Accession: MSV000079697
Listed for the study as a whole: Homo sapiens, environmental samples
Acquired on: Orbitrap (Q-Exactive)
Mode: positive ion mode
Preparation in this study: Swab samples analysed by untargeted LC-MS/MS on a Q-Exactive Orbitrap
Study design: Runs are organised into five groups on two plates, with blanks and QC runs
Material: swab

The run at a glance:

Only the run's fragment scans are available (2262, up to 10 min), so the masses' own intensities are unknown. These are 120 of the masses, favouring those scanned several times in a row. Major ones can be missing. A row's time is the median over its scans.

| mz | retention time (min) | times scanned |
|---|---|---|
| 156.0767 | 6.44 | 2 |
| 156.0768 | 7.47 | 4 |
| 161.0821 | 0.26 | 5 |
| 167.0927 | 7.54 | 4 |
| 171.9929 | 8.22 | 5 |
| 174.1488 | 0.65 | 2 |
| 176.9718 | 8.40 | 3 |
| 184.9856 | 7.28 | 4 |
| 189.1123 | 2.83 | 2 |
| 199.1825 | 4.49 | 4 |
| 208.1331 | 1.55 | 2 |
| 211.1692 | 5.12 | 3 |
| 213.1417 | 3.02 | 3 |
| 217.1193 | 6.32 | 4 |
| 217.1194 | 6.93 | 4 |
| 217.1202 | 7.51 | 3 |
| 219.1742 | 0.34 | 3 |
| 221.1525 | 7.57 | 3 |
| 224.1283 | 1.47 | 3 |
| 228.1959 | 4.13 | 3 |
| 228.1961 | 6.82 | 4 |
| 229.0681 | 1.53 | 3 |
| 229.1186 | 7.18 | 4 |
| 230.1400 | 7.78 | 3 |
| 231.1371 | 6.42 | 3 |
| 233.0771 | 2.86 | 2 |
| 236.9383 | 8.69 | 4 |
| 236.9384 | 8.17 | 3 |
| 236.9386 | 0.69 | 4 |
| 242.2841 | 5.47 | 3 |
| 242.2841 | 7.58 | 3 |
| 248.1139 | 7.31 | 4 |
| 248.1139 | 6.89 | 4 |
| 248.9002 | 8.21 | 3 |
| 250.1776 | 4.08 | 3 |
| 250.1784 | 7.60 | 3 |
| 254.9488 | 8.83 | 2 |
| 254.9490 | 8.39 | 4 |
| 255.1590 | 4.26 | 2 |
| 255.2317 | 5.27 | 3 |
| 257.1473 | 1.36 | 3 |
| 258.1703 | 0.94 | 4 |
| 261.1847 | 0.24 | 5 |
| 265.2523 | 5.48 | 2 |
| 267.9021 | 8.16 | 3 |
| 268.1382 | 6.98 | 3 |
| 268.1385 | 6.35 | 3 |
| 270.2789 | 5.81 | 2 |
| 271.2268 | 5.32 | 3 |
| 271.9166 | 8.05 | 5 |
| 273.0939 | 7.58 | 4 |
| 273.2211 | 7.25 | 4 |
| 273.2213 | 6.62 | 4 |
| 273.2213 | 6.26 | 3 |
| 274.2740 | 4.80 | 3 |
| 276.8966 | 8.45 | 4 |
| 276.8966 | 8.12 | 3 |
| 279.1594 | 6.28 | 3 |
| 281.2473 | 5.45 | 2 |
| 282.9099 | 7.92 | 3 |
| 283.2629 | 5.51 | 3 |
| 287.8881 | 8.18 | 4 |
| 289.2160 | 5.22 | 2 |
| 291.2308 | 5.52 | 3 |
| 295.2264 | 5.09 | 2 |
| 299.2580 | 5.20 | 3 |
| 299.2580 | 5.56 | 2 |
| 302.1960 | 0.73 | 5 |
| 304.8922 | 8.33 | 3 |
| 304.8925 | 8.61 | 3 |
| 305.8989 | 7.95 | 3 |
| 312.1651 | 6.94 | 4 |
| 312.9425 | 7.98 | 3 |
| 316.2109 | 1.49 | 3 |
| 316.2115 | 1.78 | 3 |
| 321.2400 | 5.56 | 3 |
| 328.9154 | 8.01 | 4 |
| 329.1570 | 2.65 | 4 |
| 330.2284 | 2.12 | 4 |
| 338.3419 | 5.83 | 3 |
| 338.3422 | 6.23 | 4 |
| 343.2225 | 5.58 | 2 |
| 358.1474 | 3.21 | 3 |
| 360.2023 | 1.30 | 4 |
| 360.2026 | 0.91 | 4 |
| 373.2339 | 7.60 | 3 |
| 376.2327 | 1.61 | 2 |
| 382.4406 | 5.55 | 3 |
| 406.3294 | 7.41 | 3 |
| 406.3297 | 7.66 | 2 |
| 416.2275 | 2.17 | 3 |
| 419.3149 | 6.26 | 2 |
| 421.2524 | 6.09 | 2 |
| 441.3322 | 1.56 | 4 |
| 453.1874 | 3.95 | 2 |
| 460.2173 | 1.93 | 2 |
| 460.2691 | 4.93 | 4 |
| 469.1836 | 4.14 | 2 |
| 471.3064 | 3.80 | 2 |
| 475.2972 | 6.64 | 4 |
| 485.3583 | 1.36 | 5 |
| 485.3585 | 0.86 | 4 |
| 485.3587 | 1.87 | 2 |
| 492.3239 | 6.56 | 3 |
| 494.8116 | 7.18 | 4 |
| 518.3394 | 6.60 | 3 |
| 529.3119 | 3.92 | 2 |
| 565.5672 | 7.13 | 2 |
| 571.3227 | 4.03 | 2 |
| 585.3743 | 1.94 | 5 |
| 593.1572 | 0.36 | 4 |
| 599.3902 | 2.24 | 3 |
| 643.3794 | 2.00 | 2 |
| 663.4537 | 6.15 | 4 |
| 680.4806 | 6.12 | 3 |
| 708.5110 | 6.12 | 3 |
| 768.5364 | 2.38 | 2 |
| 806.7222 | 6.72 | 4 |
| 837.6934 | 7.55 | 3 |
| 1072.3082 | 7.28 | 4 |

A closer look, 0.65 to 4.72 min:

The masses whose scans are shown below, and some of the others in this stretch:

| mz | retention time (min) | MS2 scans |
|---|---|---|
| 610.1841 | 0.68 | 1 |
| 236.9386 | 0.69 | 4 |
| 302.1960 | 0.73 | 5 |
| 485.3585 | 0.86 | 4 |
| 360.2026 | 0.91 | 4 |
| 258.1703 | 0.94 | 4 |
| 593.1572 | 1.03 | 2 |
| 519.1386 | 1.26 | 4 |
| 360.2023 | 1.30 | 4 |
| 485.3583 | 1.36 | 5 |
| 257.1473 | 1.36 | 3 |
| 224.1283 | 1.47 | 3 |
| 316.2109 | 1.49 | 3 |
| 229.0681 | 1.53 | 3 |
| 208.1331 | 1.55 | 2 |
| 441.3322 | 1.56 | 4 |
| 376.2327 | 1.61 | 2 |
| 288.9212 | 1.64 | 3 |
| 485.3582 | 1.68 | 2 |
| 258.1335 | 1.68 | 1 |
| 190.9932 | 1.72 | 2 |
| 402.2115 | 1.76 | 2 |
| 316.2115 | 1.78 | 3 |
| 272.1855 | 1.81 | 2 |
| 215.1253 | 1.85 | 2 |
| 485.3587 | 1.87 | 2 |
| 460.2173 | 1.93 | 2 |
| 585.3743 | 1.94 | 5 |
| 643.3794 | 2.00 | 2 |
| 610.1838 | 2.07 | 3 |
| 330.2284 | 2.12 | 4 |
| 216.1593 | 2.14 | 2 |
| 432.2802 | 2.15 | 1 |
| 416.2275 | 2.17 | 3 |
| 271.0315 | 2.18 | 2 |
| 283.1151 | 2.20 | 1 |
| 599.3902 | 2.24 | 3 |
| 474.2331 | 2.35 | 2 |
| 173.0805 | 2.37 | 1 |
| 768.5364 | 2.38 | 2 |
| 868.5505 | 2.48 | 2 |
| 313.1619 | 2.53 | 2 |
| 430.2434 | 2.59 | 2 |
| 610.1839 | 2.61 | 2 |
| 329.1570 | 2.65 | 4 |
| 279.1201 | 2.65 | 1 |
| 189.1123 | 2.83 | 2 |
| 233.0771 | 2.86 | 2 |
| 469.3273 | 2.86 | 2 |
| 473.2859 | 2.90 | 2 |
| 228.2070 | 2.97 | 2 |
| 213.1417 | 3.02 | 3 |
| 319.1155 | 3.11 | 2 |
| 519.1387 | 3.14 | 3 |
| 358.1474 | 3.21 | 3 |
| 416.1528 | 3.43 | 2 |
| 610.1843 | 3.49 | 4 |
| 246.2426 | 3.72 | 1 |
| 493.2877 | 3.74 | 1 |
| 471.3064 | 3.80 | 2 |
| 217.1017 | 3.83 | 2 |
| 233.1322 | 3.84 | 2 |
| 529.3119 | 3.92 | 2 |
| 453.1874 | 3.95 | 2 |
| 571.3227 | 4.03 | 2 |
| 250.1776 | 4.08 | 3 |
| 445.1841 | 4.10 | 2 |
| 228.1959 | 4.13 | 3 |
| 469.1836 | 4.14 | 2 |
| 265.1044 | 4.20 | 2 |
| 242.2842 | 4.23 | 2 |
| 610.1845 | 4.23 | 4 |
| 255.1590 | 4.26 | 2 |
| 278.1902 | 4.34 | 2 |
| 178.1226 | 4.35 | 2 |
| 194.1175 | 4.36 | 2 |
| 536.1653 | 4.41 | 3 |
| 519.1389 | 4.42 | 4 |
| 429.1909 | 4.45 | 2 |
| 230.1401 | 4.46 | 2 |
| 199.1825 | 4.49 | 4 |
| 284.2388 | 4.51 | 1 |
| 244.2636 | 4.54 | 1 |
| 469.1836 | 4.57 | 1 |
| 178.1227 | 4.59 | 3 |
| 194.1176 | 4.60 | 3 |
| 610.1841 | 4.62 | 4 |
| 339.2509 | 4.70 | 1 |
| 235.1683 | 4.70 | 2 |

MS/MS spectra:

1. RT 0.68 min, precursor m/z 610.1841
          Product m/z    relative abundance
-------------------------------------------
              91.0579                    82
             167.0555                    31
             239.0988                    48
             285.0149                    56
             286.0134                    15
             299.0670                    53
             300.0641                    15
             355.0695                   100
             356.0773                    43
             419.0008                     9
Reads as siloxane background ion. Confidence 0.95.

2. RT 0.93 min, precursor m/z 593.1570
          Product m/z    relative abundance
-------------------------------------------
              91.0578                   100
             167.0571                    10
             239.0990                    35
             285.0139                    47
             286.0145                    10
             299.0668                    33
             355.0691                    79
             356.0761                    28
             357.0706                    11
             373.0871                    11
Reads as siloxane background ion. Confidence 0.95.

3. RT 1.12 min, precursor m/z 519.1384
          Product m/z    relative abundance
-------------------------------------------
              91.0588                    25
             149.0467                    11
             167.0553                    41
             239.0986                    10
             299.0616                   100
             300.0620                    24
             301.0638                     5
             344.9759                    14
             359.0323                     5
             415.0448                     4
Reads as siloxane background ion. Confidence 0.95.

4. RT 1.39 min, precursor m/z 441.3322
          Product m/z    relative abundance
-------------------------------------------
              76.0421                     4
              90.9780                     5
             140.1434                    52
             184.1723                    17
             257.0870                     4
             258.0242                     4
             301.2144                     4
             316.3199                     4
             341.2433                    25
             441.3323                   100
C24H45N2O5+; most likely C24H44N2O5 as [M+H]+. No structure assigned. This scan alone may not settle the call. Confidence 0.92.
Structure candidates for C24H44N2O5 [M+H]+, most likely first:
  CC1(C)CC(OC(=O)CCC(=O)OC2CC(C)(C)N(CCO)C(C)(C)C2)CC(C)(C)N1 (in silico) 11%
  none of these 89%
Assigned peaks:
  140.1434 C9H18N+
  441.3323 C24H45N2O5+ precursor

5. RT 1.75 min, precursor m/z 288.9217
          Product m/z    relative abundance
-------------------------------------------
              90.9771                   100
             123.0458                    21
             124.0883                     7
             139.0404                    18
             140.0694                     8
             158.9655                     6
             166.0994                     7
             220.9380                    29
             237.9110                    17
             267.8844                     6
Reads as inorganic or metal-containing ion. Confidence 0.65.

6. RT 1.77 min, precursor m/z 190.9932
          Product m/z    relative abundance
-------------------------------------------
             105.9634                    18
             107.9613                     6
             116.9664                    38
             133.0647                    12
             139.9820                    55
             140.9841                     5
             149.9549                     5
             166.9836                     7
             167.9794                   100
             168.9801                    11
Reads as inorganic or metal-containing ion. Confidence 0.80.

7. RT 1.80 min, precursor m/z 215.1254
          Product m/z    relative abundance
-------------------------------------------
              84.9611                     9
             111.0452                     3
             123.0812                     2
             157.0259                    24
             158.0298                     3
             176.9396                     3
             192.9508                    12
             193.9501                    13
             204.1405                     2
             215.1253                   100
Ion formula probably C9H20NaO4+. Another ion of the same compound would help confirm this.

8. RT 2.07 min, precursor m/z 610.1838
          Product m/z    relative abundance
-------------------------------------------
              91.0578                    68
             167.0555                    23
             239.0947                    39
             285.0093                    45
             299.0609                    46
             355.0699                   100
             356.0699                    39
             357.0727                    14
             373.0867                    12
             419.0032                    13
Reads as siloxane background ion. Confidence 0.95.

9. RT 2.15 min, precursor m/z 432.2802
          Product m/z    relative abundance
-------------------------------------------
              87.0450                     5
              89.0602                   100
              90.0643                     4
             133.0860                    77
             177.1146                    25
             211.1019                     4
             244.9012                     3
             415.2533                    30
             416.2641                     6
The ion is C18H42NO10+. Confidence 1.00. Class: Organooxygen compounds.
Assigned peaks:
  87.0450 C4H7O2+
  89.0602 C4H9O2+
  133.0860 C6H13O3+
  177.1146 C11H15NO+•

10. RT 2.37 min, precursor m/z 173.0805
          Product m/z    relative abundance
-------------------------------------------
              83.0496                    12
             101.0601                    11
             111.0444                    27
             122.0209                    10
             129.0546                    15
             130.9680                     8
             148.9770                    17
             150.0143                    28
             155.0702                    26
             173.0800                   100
The ion is C8H13O4+. May be an in-source fragment.

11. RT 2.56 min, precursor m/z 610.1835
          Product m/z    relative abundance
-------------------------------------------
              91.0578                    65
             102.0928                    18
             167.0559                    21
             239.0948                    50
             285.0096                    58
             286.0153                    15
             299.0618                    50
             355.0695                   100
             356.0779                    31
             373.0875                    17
Reads as siloxane background ion. Confidence 0.95.

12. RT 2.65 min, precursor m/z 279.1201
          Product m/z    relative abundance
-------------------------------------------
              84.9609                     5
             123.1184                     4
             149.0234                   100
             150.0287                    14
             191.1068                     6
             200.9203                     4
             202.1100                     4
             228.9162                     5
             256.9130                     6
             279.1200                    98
C13H20NaO5+; most likely C13H20O5 as [M+Na]+. No structure assigned. Another ion of the same compound would help confirm this. Confidence 0.90.
Assigned peaks:
  149.0234 C8H5O3+
  191.1068 C12H15O2+
  279.1200 C13H20NaO5+ precursor

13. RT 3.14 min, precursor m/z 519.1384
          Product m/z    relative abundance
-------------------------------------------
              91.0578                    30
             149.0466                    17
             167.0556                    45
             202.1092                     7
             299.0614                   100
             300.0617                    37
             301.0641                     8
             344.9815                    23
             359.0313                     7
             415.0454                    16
Reads as siloxane background ion. Confidence 0.95.

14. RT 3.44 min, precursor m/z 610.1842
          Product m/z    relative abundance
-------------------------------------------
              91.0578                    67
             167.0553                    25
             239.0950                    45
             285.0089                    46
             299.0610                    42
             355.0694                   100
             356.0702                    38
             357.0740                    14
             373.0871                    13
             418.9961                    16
Reads as siloxane background ion. Confidence 0.95.

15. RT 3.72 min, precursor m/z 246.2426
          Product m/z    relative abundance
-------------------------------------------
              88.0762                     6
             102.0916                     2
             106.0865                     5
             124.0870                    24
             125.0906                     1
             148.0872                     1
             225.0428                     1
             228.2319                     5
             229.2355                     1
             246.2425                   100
The ion is C14H32NO2+.

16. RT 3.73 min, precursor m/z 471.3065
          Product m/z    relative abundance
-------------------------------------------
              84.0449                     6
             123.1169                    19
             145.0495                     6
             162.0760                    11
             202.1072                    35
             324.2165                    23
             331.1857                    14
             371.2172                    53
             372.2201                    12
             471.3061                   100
Ion formula probably C24H43N2O7+.

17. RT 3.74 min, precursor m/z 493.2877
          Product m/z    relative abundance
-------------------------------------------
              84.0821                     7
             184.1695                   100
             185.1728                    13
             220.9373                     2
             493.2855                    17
Ion formula probably C24H42N2NaO7+. This scan alone may not settle the call. Confidence 0.70.
Assigned peaks:
  184.1695 C11H22NO+
  493.2855 C24H42N2NaO7+ precursor

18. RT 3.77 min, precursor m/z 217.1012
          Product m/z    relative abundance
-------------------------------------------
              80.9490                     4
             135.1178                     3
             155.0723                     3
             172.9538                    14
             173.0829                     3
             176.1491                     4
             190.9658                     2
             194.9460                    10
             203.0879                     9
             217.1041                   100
Low-mass fragments fit 135.1178 C10H15+.

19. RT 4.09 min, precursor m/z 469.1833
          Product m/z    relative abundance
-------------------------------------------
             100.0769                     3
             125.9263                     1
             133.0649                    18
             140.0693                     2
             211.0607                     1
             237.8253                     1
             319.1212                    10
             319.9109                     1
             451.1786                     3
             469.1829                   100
The ion is C24H30NaO8+. Another ion of the same compound would help confirm this. Confidence 0.95.
Assigned peaks:
  133.0649 C9H9O+
  211.0607 C10H11O5+
  469.1829 C24H30NaO8+ precursor

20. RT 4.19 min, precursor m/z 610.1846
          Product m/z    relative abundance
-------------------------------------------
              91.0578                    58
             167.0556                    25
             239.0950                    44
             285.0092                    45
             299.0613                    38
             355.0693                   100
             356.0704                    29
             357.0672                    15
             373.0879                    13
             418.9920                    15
Reads as siloxane background ion. Confidence 0.95.

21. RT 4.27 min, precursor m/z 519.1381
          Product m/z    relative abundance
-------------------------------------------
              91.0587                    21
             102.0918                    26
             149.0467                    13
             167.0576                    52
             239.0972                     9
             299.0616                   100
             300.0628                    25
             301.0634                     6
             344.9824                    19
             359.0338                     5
Reads as siloxane background ion. Confidence 0.95.

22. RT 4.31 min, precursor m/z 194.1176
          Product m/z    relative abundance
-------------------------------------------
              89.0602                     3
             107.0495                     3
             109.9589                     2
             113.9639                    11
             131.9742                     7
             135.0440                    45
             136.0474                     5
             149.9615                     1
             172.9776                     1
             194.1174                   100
The ion is C11H16NO2+. Confidence 0.99.
Assigned peaks:
  107.0495 C7H7O+ (loss of C4H9NO)
  135.0440 C8H7O2+ (loss of C3H9N)
  194.1174 C11H16NO2+ precursor

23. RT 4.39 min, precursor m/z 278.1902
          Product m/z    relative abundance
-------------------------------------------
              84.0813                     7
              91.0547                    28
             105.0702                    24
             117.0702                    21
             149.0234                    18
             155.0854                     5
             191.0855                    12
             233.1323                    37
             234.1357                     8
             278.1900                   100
The ion is C20H24N+. Confidence 1.00.
Assigned peaks:
  84.0813 C5H10N+ (loss of C15H14)
  91.0547 C7H7+ (loss of C13H17N)
  105.0702 C8H9+ (loss of C12H15N)
  117.0702 C9H9+ (loss of C11H15N)
  155.0854 C12H11+ (loss of C8H13N)
  191.0855 C15H11+ (loss of C5H13N)
  233.1323 C18H17+ (loss of C2H7N)
  278.1900 C20H24N+ precursor

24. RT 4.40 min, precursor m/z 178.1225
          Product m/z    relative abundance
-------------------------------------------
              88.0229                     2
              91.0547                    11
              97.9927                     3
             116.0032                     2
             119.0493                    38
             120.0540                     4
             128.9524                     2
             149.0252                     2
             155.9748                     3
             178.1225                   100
The ion is C11H16NO+. Confidence 1.00.
Assigned peaks:
  91.0547 C7H7+ (loss of C4H9NO)
  119.0493 C8H7O+ (loss of C3H9N)
  178.1225 C11H16NO+ precursor

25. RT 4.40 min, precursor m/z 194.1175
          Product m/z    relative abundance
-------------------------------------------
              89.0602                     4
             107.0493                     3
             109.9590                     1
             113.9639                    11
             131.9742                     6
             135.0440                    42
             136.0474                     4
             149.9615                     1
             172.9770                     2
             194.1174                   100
The ion is C11H16NO2+. Confidence 0.99.
Assigned peaks:
  107.0493 C7H7O+ (loss of C4H9NO)
  135.0440 C8H7O2+ (loss of C3H9N)
  194.1174 C11H16NO2+ precursor

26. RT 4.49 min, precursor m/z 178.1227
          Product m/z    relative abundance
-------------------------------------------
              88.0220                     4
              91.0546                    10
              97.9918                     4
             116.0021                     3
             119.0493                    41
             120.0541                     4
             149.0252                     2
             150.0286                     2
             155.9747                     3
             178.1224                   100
The ion is C11H16NO+. Confidence 1.00.
Assigned peaks:
  91.0546 C7H7+ (loss of C4H9NO)
  119.0493 C8H7O+ (loss of C3H9N)
  178.1224 C11H16NO+ precursor

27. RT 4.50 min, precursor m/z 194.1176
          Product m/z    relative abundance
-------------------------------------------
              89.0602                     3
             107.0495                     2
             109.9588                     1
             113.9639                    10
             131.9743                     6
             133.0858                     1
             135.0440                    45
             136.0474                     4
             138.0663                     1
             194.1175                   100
The ion is C11H16NO2+. Confidence 0.99.
Assigned peaks:
  107.0495 C7H7O+ (loss of C4H9NO)
  135.0440 C8H7O2+ (loss of C3H9N)
  194.1175 C11H16NO2+ precursor

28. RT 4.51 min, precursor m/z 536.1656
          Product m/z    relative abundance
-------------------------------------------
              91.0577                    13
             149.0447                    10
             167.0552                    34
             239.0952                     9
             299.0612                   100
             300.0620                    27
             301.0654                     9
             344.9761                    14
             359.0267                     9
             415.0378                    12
Reads as siloxane background ion. Confidence 0.95.

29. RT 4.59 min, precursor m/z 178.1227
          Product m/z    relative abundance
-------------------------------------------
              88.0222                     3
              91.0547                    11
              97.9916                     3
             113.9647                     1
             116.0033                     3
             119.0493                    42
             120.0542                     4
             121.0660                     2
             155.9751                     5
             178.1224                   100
The ion is C11H16NO+. Confidence 0.99.
Assigned peaks:
  91.0547 C7H7+ (loss of C4H9NO)
  119.0493 C8H7O+ (loss of C3H9N)
  121.0660 C8H9O+ (loss of C3H7N)
  178.1224 C11H16NO+ precursor

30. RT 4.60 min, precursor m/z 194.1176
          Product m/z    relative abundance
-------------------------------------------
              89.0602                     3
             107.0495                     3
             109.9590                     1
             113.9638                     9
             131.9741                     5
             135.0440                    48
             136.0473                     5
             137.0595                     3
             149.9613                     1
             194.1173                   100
The ion is C11H16NO2+. Confidence 0.99.
Assigned peaks:
  107.0495 C7H7O+ (loss of C4H9NO)
  135.0440 C8H7O2+ (loss of C3H9N)
  137.0595 C8H9O2+ (loss of C3H7N)
  194.1173 C11H16NO2+ precursor

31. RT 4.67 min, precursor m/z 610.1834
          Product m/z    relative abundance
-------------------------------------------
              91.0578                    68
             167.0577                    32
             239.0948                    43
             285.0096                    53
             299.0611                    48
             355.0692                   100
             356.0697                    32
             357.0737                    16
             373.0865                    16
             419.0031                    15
Reads as siloxane background ion. Confidence 0.95.

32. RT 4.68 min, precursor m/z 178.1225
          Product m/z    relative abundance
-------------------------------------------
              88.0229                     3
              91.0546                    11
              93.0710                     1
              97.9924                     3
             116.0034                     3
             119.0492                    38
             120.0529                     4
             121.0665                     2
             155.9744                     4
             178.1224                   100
The ion is C11H16NO+. Confidence 1.00.
Assigned peaks:
  91.0546 C7H7+ (loss of C4H9NO)
  119.0492 C8H7O+ (loss of C3H9N)
  178.1224 C11H16NO+ precursor

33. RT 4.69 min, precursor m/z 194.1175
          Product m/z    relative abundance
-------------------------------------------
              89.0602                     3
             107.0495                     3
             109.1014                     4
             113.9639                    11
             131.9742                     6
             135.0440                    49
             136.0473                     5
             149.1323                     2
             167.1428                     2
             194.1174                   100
The ion is C11H16NO2+. Confidence 0.99.
Assigned peaks:
  107.0495 C7H7O+ (loss of C4H9NO)
  109.1014 C8H13+ (loss of C3H3NO2)
  135.0440 C8H7O2+ (loss of C3H9N)
  194.1174 C11H16NO2+ precursor

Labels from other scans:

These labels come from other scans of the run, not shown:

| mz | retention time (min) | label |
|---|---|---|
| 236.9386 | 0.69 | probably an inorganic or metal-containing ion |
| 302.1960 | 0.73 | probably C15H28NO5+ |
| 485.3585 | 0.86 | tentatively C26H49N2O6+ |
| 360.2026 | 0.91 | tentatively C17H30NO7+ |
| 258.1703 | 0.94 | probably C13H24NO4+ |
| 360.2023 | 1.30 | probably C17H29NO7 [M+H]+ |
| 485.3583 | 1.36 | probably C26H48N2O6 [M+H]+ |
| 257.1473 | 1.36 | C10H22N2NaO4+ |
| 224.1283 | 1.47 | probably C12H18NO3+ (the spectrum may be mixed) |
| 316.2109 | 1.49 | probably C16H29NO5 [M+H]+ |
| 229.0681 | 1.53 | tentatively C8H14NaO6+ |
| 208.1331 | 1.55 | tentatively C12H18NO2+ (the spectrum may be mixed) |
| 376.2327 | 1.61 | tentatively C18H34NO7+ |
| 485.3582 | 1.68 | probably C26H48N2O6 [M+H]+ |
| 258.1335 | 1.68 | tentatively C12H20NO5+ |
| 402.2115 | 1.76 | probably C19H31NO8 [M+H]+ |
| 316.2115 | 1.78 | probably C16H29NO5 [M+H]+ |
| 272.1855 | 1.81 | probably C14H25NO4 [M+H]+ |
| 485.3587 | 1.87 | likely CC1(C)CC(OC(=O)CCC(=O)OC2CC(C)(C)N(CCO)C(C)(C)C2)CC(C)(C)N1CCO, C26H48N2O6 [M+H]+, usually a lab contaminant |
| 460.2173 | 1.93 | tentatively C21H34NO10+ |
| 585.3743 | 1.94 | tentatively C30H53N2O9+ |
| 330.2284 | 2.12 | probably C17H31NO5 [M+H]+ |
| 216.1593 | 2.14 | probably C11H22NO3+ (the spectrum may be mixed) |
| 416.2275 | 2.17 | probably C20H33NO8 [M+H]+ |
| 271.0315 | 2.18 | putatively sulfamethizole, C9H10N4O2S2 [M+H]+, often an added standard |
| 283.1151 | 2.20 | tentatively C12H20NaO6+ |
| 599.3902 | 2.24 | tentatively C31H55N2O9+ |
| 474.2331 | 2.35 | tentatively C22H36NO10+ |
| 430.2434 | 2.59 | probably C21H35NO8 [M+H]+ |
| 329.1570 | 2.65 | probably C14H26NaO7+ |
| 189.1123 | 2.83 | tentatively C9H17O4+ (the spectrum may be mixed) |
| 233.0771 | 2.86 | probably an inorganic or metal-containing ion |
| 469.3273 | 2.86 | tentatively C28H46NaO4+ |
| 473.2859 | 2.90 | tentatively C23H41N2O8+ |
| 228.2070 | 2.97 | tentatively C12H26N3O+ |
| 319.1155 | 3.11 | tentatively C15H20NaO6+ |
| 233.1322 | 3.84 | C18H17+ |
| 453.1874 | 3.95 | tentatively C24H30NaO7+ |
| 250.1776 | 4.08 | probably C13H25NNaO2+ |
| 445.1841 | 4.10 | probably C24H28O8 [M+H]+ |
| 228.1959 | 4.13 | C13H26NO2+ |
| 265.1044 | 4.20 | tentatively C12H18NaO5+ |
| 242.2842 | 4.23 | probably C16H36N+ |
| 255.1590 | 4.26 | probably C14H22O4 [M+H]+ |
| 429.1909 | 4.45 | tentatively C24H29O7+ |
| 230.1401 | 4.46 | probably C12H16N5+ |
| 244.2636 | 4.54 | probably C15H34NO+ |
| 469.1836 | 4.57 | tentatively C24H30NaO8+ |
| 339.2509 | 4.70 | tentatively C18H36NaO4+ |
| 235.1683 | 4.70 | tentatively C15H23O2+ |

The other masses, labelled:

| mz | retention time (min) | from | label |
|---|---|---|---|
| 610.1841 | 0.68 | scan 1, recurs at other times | probably a siloxane background ion (perhaps background, or a peak's tail) |
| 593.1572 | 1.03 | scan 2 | probably a siloxane background ion |
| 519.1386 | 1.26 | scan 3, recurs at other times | probably a siloxane background ion (perhaps background, or a peak's tail) |
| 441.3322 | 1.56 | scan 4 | probably C24H44N2O5 [M+H]+ |
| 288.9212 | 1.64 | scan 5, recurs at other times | probably an inorganic or metal-containing ion (perhaps background, or a peak's tail) |
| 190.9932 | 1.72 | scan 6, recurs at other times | probably an inorganic or metal-containing ion (perhaps background, or a peak's tail) |
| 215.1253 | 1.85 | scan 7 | tentatively C9H20NaO4+ |
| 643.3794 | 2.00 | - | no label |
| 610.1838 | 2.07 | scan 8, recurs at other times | probably a siloxane background ion (perhaps background, or a peak's tail) |
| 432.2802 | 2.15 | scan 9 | C18H42NO10+ |
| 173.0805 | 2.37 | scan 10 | probably C8H13O4+ |
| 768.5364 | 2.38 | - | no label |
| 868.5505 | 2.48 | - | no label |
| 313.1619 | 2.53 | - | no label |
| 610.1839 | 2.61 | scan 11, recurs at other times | probably a siloxane background ion (perhaps background, or a peak's tail) |
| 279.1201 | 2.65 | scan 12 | probably C13H20O5 [M+Na]+ |
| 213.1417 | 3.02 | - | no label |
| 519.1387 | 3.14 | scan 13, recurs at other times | probably a siloxane background ion (perhaps background, or a peak's tail) |
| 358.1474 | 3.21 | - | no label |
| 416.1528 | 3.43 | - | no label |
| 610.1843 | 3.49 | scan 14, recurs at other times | probably a siloxane background ion (perhaps background, or a peak's tail) |
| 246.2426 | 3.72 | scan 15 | probably C14H32NO2+ |
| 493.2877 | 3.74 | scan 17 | tentatively C24H42N2NaO7+ |
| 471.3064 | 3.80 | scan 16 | tentatively C24H43N2O7+ |
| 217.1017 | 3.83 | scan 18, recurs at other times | no label (perhaps background, or a peak's tail) |
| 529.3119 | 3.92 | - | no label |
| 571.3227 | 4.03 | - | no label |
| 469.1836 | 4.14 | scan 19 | probably C24H30NaO8+ |
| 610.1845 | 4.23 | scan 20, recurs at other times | probably a siloxane background ion (perhaps background, or a peak's tail) |
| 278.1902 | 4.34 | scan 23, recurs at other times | C20H24N+ (perhaps background, or a peak's tail) |
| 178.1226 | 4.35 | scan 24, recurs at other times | C11H16NO+ (perhaps background, or a peak's tail) |
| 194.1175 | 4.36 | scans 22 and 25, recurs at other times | C11H16NO2+ (perhaps background, or a peak's tail) |
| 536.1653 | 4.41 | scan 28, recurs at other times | probably a siloxane background ion (perhaps background, or a peak's tail) |
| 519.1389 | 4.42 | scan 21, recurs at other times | probably a siloxane background ion (perhaps background, or a peak's tail) |
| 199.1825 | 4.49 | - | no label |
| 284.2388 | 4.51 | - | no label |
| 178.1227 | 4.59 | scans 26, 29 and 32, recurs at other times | C11H16NO+ (perhaps background, or a peak's tail) |
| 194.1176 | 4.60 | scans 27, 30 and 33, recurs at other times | C11H16NO2+ (perhaps background, or a peak's tail) |
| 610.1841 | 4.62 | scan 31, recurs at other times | probably a siloxane background ion (perhaps background, or a peak's tail) |